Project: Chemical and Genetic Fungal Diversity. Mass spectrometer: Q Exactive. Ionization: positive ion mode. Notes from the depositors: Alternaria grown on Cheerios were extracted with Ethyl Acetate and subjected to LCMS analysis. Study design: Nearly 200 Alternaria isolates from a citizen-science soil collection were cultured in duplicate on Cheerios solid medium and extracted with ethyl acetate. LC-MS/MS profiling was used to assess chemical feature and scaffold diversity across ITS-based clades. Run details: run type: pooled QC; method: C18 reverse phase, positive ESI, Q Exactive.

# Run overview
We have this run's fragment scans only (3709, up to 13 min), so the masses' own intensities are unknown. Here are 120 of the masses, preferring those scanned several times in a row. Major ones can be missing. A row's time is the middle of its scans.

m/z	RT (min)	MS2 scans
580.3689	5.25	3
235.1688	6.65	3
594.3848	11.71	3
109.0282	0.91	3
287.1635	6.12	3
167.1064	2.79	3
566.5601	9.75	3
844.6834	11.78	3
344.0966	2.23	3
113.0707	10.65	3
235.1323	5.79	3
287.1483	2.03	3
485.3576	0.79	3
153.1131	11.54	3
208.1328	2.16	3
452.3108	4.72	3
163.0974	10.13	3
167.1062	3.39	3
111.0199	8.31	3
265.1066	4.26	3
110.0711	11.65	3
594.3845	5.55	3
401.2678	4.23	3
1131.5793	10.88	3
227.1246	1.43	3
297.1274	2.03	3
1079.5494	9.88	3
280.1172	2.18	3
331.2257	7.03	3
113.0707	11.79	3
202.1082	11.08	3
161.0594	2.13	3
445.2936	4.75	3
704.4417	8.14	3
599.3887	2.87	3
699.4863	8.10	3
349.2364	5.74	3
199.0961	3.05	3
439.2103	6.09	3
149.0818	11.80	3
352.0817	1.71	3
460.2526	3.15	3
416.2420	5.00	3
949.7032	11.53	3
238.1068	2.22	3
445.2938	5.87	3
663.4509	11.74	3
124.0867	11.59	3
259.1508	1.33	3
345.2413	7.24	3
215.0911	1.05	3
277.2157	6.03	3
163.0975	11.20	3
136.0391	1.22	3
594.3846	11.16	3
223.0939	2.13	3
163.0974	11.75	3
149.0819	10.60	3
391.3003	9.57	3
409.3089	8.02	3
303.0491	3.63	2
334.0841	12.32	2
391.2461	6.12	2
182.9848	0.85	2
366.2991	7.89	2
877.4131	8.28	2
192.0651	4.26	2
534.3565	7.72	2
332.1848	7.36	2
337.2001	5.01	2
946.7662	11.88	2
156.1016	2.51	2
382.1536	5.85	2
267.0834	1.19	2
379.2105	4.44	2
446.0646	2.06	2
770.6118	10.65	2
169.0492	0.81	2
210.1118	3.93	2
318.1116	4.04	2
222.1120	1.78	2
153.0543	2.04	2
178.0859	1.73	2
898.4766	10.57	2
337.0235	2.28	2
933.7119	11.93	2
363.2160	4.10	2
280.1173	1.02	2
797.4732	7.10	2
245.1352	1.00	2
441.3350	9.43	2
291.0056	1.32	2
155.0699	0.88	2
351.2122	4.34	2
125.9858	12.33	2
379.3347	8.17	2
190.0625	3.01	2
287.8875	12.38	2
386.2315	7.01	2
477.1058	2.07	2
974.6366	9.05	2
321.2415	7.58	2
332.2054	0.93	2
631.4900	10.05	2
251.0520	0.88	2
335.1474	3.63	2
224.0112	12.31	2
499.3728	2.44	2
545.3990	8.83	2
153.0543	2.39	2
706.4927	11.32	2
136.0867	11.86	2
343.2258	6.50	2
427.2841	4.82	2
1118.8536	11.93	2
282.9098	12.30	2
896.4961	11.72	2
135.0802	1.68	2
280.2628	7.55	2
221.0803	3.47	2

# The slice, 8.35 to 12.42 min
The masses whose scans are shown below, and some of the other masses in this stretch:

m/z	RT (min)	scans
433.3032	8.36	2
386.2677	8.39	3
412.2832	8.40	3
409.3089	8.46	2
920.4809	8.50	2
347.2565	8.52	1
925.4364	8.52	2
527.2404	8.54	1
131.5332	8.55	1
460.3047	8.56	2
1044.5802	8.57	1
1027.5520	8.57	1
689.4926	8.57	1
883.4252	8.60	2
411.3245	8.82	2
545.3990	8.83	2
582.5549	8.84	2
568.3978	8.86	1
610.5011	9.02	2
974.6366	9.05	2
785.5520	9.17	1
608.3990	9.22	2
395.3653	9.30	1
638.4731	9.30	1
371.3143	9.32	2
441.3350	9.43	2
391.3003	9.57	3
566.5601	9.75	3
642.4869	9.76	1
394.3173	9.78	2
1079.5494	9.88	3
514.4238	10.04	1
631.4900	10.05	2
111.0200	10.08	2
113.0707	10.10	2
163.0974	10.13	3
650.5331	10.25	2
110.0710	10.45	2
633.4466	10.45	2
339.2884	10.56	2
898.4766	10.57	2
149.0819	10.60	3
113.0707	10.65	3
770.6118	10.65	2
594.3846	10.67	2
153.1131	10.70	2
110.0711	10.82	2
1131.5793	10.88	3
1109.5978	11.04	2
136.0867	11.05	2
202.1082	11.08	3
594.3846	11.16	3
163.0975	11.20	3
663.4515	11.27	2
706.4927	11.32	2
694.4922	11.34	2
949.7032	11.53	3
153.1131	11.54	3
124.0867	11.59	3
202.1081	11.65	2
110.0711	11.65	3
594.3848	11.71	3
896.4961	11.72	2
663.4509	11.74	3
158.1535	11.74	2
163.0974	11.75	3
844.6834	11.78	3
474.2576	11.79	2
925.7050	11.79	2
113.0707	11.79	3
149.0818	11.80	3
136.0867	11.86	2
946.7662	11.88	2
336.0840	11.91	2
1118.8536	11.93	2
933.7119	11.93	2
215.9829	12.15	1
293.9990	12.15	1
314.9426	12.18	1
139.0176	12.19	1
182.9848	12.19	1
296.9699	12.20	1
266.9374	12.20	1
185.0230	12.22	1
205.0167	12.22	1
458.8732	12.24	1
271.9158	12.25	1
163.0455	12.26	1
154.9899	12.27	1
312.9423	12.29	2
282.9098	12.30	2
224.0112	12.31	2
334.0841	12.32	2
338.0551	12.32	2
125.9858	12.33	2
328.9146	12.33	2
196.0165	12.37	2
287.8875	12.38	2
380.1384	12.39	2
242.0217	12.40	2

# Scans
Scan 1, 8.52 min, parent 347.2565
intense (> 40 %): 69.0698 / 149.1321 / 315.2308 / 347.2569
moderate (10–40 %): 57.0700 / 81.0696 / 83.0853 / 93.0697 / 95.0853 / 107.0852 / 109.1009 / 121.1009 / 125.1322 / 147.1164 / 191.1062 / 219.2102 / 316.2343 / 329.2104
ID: C22H35O3+; most likely C22H34O3 as [M+H]+. No structure assigned. (p = 0.82).
Annotated peaks:
  347.2569 C22H35O3+ precursor
  315.2308 C21H31O2+
  219.2102 C16H27+
  191.1062 C12H15O2+
  149.1321 C11H17+
  147.1164 C11H15+
  125.1322 C9H17+
  121.1009 C9H13+
  109.1009 C8H13+
  107.0852 C8H11+
  95.0853 C7H11+
  93.0697 C7H9+
  83.0853 C6H11+
  81.0696 C6H9+
  69.0698 C5H9+
  57.0700 C4H9+
Chance of each structure for C22H34O3 [M+H]+:
  0.43 Volemolide, COC12CCC3(C)C(CCC3C(C)C=CC(C)C(C)C)C1=CC(=O)O2
  0.06 COC(=O)C1=CC(=O)CCC2(C)C1CCC2C(C)C=CC(C)C(C)C
  0.04 Demethylincisterol A5, CC(=CC(C)C1CCC2C3=CC(=O)OC3(O)CCC21C)C(C)C(C)C
  0.47 other

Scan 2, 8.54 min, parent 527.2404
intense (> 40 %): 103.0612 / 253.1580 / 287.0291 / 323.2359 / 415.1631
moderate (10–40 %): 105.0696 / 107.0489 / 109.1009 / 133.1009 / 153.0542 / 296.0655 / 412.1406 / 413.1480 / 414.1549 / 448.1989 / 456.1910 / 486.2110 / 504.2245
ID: Low-mass fragments fit 153.0542 C8H9O3+, 133.1009 C10H13+, 109.1009 C8H13+, 107.0489 C7H7O+, 105.0696 C8H9+.

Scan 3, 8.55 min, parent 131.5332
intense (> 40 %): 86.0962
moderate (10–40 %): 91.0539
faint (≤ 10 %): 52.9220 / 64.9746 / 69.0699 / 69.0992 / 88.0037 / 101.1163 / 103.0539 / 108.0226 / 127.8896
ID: No confident match or formula.

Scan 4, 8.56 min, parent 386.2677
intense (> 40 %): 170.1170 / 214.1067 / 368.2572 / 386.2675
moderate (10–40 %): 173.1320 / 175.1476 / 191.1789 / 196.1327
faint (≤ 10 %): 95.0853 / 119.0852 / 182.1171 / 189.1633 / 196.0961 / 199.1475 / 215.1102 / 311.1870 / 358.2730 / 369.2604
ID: C24H36NO3+; most likely C24H35NO3 as [M+H]+. No structure assigned. (p = 0.92).
Annotated peaks:
  386.2675 C24H36NO3+ precursor
  368.2572 C24H34NO2+
  358.2730 C23H36NO2+
  199.1475 C15H19+
  196.1327 C11H18NO2+
  196.0961 C10H14NO3+
  191.1789 C14H23+
  189.1633 C14H21+
  182.1171 C10H16NO2+
  175.1476 C13H19+
  173.1320 C13H17+
  170.1170 C9H16NO2+
  119.0852 C9H11+
  95.0853 C7H11+

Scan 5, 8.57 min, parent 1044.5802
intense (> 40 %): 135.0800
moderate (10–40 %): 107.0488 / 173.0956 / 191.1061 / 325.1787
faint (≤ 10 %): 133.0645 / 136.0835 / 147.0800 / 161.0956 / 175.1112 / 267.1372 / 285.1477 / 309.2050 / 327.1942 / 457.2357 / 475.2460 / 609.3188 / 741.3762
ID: C63H82NO12+; most likely C63H78O12 as [M+NH4]+. No structure assigned. (p = 0.77).
Annotated peaks:
  457.2357 C30H33O4+
  325.1787 C21H25O3+
  309.2050 C18H29O4+
  191.1061 C12H15O2+
  173.0956 C12H13O+
  135.0800 C9H11O+
  133.0645 C9H9O+
  107.0488 C7H7O+

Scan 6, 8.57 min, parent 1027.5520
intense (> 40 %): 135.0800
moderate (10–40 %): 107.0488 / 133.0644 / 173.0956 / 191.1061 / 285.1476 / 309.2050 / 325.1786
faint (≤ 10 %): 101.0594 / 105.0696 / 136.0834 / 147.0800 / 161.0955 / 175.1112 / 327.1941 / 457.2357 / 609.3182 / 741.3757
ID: Appears at about the same time as scan 5, and together they fit one molecule, C63H78O12, as [M+NH4]+ there and [M+H]+ here. The ion is then C63H79O12+.
Annotated peaks:
  741.3757 C48H53O7+
  609.3182 C39H45O6+
  457.2357 C30H33O4+
  325.1786 C21H25O3+
  309.2050 C18H29O4+
  285.1476 C18H21O3+
  191.1061 C12H15O2+
  173.0956 C12H13O+
  147.0800 C10H11O+
  135.0800 C9H11O+
  133.0644 C9H9O+
  107.0488 C7H7O+
  105.0696 C8H9+

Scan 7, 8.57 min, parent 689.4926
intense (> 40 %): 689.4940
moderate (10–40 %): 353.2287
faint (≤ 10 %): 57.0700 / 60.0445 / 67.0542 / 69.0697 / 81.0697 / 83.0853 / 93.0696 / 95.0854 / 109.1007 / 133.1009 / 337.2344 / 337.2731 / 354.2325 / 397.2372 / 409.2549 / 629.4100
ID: Low-mass fragments fit 133.1009 C10H13+, 109.1007 C8H13+, 95.0854 C7H11+, 83.0853 C6H11+, 81.0697 C6H9+, 69.0697 C5H9+, 67.0542 C5H7+. Formula candidates: C36H69N2O10+ 0.17.

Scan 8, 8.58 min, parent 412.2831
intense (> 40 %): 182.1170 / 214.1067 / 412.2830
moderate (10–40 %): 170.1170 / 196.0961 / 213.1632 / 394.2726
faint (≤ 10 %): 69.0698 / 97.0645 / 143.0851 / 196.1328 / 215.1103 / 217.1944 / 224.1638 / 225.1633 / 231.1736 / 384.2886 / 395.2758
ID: Ion formula C26H38NO3+; adduct and structure open. (p = 0.99).
Annotated peaks:
  412.2830 C26H38NO3+ precursor
  394.2726 C26H36NO2+
  384.2886 C25H38NO2+
  231.1736 C16H23O+
  225.1633 C17H21+
  224.1638 C13H22NO2+
  217.1944 C16H25+
  213.1632 C16H21+
  196.1328 C11H18NO2+
  196.0961 C10H14NO3+
  182.1170 C10H16NO2+
  170.1170 C9H16NO2+
  143.0851 C11H11+
  97.0645 C6H9O+
  69.0698 C5H9+

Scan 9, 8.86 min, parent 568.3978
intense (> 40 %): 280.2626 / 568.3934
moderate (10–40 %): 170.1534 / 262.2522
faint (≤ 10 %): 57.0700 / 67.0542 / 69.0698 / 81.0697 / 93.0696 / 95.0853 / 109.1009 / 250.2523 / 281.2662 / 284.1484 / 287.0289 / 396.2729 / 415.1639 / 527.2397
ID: Ion formula probably C35H54NO5+. (p = 0.81).
Annotated peaks:
  568.3934 C35H54NO5+ precursor
  396.2729 C22H38NO5+
  284.1484 C14H22NO5+
  280.2626 C18H34NO+
  262.2522 C18H32N+
  250.2523 C17H32N+
  170.1534 C10H20NO+
  109.1009 C8H13+
  95.0853 C7H11+
  93.0696 C7H9+
  81.0697 C6H9+
  69.0698 C5H9+
  67.0542 C5H7+
  57.0700 C4H9+

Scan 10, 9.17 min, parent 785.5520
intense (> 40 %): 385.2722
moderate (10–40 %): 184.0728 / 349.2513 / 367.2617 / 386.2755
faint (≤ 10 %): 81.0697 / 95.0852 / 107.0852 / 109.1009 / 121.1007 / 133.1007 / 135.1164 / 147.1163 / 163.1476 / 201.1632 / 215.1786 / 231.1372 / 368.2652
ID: Low-mass fragments fit 147.1163 C11H15+, 135.1164 C10H15+, 133.1007 C10H13+, 121.1007 C9H13+, 109.1009 C8H13+, 107.0852 C8H11+, 95.0852 C7H11+, 81.0697 C6H9+.

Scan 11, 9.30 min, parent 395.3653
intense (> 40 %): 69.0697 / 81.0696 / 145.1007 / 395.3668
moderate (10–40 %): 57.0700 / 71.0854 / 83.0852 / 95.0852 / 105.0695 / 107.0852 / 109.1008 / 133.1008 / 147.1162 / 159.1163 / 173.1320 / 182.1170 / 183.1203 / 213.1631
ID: C29H47+; most likely C29H50O2 as [M+H-2H2O]+. No structure assigned. (p = 0.86). Likely class: Steroids and steroid derivatives.
Annotated peaks:
  395.3668 C29H47+ precursor
  213.1631 C16H21+
  173.1320 C13H17+
  159.1163 C12H15+
  147.1162 C11H15+
  145.1007 C11H13+
  133.1008 C10H13+
  109.1008 C8H13+
  107.0852 C8H11+
  105.0695 C8H9+
  95.0852 C7H11+
  83.0852 C6H11+
  81.0696 C6H9+
  71.0854 C5H11+
  69.0697 C5H9+
  57.0700 C4H9+

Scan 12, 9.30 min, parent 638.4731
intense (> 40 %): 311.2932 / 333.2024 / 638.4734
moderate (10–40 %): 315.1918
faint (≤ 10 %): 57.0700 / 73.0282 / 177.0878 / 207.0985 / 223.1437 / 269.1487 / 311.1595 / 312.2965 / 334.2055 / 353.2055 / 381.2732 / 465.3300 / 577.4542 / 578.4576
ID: Ion formula probably C38H65NNaO5+. Another ion of the same compound would help confirm this. (p = 0.56).
Annotated peaks:
  638.4734 C38H65NNaO5+ precursor
  578.4576 C38H60NO3+
  333.2024 C18H30NaO4+
  315.1918 C18H28NaO3+
  311.2932 C20H39O2+
  207.0985 C10H16NaO3+
  177.0878 C9H14NaO2+
  73.0282 C3H5O2+
  57.0700 C4H9+

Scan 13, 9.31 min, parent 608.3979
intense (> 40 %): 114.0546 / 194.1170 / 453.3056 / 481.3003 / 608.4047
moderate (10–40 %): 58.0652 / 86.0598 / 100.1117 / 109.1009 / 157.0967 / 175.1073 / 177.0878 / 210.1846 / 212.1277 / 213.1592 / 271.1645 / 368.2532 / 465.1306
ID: Low-mass fragments fit 157.0967 C7H13N2O2+, 114.0546 C5H8NO2+, 109.1009 C8H13+, 100.1117 C6H14N+, 86.0598 C4H8NO+, 58.0652 C3H8N+. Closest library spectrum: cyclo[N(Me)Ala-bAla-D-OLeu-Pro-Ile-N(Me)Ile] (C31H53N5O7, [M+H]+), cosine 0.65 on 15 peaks; too weak to name it.

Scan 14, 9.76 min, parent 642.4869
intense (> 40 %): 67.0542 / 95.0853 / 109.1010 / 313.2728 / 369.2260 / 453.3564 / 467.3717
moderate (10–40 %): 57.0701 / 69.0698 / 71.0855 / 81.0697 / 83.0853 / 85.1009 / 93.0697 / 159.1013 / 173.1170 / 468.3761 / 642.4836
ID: Low-mass fragments fit 173.1170 C9H17O3+, 159.1013 C8H15O3+, 109.1010 C8H13+, 95.0853 C7H11+, 93.0697 C7H9+, 85.1009 C6H13+, 83.0853 C6H11+, 81.0697 C6H9+, 71.0855 C5H11+, 69.0698 C5H9+, 67.0542 C5H7+, 57.0701 C4H9+.

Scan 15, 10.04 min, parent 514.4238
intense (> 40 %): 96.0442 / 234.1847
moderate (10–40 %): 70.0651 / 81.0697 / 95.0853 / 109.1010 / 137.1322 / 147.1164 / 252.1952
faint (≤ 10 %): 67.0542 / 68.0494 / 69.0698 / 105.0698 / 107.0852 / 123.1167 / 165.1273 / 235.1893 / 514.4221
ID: Ion formula probably C33H56NO3+. (p = 0.82).
Annotated peaks:
  514.4221 C33H56NO3+ precursor
  252.1952 C15H26NO2+
  234.1847 C15H24NO+
  165.1273 C11H17O+
  147.1164 C11H15+
  137.1322 C10H17+
  109.1010 C8H13+
  107.0852 C8H11+
  105.0698 C8H9+
  96.0442 C5H6NO+
  95.0853 C7H11+
  81.0697 C6H9+
  70.0651 C4H8N+
  68.0494 C4H6N+
  67.0542 C5H7+

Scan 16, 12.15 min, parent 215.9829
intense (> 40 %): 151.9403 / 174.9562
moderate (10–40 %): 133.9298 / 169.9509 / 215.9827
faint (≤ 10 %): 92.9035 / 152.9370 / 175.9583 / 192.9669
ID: Likely inorganic or metal-containing ion. (p = 0.80)

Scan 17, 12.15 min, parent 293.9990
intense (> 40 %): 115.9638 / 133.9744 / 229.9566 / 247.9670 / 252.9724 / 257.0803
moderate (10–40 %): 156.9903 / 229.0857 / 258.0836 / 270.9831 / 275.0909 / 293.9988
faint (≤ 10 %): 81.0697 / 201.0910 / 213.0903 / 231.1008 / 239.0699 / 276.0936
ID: Likely inorganic or metal-containing ion. A better scan would help confirm this. (p = 0.75)

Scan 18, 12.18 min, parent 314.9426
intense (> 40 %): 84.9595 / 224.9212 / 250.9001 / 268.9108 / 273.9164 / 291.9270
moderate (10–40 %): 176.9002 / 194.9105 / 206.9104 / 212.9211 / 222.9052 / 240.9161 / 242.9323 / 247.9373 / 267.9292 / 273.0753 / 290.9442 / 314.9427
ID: Likely inorganic or metal-containing ion. (p = 0.80)

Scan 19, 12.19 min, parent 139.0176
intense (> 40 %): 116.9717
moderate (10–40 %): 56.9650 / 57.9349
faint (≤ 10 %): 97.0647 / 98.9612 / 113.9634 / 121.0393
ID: Likely inorganic or metal-containing ion. (p = 0.80)

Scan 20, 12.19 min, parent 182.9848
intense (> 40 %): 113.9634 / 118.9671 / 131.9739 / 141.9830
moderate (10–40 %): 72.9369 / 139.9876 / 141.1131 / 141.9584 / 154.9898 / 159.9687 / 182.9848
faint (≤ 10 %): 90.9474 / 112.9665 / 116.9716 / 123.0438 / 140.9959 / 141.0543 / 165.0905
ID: Likely inorganic or metal-containing ion. (p = 0.80)

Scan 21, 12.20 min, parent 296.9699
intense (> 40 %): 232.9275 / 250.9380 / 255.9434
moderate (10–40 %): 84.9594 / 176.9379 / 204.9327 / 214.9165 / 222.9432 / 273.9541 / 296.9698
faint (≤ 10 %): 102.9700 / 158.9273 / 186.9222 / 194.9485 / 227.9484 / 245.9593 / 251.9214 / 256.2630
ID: Likely inorganic or metal-containing ion. (p = 0.80)

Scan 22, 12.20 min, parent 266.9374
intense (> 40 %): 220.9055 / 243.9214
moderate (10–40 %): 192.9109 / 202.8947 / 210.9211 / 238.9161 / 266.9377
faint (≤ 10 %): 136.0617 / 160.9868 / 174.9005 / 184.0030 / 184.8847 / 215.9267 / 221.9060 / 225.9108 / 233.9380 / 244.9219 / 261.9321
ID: Likely inorganic or metal-containing ion. (p = 0.80)

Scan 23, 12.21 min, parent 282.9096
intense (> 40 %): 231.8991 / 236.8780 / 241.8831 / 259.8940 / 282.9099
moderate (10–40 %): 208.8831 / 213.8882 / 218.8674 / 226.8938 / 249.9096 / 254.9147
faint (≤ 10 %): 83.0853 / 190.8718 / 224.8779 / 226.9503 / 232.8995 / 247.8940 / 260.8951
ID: Likely inorganic or metal-containing ion. (p = 0.80)

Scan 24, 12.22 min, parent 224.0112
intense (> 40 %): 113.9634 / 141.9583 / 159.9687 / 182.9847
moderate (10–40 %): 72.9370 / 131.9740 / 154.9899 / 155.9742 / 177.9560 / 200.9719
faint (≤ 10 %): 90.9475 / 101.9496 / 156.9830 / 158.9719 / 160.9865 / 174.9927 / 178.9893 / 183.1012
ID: Likely inorganic or metal-containing ion. (p = 0.80)

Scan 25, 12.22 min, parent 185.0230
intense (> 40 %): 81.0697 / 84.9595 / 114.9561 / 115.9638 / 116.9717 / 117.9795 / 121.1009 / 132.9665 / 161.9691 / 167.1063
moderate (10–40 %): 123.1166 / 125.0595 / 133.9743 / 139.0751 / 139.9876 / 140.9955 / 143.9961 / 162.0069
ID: Likely inorganic or metal-containing ion. A better scan would help confirm this. (p = 0.78)

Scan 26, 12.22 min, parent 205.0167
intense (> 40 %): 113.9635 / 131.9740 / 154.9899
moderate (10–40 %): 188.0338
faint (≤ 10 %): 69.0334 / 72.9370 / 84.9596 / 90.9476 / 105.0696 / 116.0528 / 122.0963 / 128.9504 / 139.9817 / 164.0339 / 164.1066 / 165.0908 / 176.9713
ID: Probably not a sample metabolite as such: iron adduct ion, FeC7H9N4+. (p = 0.73)

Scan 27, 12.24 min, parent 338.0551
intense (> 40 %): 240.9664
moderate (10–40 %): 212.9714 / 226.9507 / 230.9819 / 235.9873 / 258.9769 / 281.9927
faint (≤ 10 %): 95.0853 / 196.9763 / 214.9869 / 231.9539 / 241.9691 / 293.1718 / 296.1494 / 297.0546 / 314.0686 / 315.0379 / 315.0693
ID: Likely inorganic or metal-containing ion. (p = 0.80)

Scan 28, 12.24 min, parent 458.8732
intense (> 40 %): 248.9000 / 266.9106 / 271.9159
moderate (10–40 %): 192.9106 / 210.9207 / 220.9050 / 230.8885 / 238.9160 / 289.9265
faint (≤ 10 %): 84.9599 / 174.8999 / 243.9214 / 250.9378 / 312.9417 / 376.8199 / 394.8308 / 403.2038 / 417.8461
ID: Likely inorganic or metal-containing ion. (p = 0.80)

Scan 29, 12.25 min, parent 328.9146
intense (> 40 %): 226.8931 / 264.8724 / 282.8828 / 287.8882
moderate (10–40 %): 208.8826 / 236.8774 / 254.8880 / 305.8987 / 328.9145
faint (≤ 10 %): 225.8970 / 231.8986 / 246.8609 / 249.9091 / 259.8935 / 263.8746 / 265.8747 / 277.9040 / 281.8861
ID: Likely inorganic or metal-containing ion. (p = 0.80)

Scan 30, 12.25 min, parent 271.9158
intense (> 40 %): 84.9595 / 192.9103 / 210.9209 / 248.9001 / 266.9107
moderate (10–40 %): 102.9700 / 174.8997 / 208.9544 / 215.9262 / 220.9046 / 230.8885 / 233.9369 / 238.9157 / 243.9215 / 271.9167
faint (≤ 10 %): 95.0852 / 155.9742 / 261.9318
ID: Likely inorganic or metal-containing ion. (p = 0.80)

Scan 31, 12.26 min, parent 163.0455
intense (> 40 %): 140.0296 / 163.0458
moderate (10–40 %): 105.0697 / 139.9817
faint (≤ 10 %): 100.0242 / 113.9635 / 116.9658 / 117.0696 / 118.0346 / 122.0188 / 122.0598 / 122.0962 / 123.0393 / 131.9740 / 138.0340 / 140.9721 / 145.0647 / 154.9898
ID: Unassigned.

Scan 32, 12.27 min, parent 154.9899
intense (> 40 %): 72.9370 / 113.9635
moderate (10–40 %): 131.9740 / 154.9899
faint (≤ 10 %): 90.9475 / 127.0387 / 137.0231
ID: Likely inorganic or metal-containing ion. (p = 0.80)

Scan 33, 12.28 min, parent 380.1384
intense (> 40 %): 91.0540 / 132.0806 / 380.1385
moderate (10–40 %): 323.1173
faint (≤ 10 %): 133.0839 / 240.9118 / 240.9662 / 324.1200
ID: Likely Benzomalvin B, CN1C(=O)c2ccccc2-n2c(nc3ccccc3c2=O)C1=Cc1ccccc1 (C24H17N3O2, [M+H]+). (p = 0.73). Likely class: Pyrimidodiazepines.
Annotated peaks:
  380.1385 C24H18N3O2+ precursor
  323.1173 C22H15N2O+
  132.0806 C9H10N+
  91.0540 C7H7+ benzyl/tropylium
Chance of each structure for C24H17N3O2 [M+H]+:
  0.73 Benzomalvin B, CN1C(=O)c2ccccc2-n2c(nc3ccccc3c2=O)C1=Cc1ccccc1
  0.27 other

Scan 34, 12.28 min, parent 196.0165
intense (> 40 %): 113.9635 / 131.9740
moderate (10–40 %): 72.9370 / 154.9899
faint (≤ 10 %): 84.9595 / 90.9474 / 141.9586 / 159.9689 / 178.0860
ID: Likely inorganic or metal-containing ion. (p = 0.80)

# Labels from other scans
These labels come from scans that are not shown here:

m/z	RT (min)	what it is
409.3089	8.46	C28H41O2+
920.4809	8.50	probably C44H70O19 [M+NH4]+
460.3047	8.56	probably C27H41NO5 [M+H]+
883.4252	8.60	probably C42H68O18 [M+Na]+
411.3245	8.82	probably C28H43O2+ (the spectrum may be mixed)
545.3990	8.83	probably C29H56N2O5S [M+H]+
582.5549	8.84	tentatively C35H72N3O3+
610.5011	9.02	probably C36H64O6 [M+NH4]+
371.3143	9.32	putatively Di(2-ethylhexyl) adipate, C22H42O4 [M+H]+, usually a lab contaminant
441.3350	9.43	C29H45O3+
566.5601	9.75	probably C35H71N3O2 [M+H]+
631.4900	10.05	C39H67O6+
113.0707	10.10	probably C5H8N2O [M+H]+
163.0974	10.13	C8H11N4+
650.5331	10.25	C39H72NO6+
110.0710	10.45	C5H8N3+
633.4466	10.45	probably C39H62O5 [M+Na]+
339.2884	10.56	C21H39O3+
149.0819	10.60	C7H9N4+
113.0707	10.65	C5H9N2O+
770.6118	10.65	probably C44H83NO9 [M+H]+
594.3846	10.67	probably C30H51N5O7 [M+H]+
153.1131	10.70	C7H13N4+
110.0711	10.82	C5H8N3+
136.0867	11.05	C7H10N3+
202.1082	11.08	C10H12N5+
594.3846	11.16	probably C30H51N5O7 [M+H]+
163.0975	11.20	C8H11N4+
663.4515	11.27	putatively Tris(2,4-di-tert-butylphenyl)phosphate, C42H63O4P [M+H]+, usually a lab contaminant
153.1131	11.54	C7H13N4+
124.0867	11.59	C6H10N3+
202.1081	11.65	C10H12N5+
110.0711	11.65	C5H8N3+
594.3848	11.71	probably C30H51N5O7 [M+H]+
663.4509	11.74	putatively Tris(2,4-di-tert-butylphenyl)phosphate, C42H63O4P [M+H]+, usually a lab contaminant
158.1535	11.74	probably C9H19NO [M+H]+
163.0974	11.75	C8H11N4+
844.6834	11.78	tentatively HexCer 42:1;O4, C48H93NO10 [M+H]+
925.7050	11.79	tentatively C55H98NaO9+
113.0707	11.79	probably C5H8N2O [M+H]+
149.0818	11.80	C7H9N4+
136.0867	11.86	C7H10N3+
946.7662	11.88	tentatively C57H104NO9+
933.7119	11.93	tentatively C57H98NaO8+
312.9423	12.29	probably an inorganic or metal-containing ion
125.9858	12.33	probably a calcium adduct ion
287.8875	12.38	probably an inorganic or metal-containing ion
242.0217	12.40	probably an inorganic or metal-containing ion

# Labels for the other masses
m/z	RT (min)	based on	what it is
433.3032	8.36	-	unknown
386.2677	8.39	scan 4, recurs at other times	probably C24H35NO3 [M+H]+ (perhaps background, or a peak's tail)
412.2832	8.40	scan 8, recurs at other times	C26H38NO3+ (perhaps background, or a peak's tail)
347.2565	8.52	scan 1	probably C22H34O3 [M+H]+
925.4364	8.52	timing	probably [M+Na]+ of the molecule that gives 920.4809 (C44H70O19)
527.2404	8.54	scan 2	unknown
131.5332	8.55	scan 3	unknown
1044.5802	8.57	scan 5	probably C63H78O12 [M+NH4]+
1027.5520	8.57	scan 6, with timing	probably [M+H]+ of the molecule that gives 1044.5802 (C63H78O12)
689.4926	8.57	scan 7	unknown
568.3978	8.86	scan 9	tentatively C35H54NO5+
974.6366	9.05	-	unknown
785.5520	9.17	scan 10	unknown
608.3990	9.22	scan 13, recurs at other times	unknown (perhaps background, or a peak's tail)
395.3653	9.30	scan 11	probably C29H50O2 [M+H-2H2O]+
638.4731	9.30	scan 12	tentatively C38H65NNaO5+
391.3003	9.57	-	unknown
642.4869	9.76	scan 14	unknown
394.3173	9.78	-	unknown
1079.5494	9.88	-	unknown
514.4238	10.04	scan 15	tentatively C33H56NO3+
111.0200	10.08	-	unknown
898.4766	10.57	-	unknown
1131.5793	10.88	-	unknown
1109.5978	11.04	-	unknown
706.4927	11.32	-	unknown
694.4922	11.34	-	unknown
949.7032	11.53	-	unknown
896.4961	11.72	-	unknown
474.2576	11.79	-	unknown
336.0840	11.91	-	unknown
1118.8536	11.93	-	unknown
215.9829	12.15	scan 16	probably an inorganic or metal-containing ion
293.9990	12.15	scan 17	probably an inorganic or metal-containing ion
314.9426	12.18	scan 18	probably an inorganic or metal-containing ion
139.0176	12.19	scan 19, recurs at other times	probably an inorganic or metal-containing ion (perhaps background, or a peak's tail)
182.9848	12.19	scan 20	probably an inorganic or metal-containing ion
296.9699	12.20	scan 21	probably an inorganic or metal-containing ion
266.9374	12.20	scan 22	probably an inorganic or metal-containing ion
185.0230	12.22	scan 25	probably an inorganic or metal-containing ion
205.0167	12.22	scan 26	probably an iron adduct ion
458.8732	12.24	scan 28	probably an inorganic or metal-containing ion
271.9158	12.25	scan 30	probably an inorganic or metal-containing ion
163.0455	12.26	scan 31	unknown
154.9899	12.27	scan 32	probably an inorganic or metal-containing ion
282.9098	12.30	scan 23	probably an inorganic or metal-containing ion
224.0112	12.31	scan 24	probably an inorganic or metal-containing ion
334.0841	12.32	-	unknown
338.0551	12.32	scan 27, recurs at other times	probably an inorganic or metal-containing ion (perhaps background, or a peak's tail)
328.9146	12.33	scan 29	probably an inorganic or metal-containing ion
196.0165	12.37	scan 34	probably an inorganic or metal-containing ion
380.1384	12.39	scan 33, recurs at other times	likely Benzomalvin B, C24H17N3O2 [M+H]+ (perhaps background, or a peak's tail)

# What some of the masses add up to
- At 8.50 min, 2 masses probably come from one molecule, C44H70O19: 920.4809 [M+NH4]+ and 925.4364 [M+Na]+.
- At 8.57 min, 2 masses probably come from one molecule, C63H78O12: 1044.5802 [M+NH4]+ and 1027.5520 [M+H]+.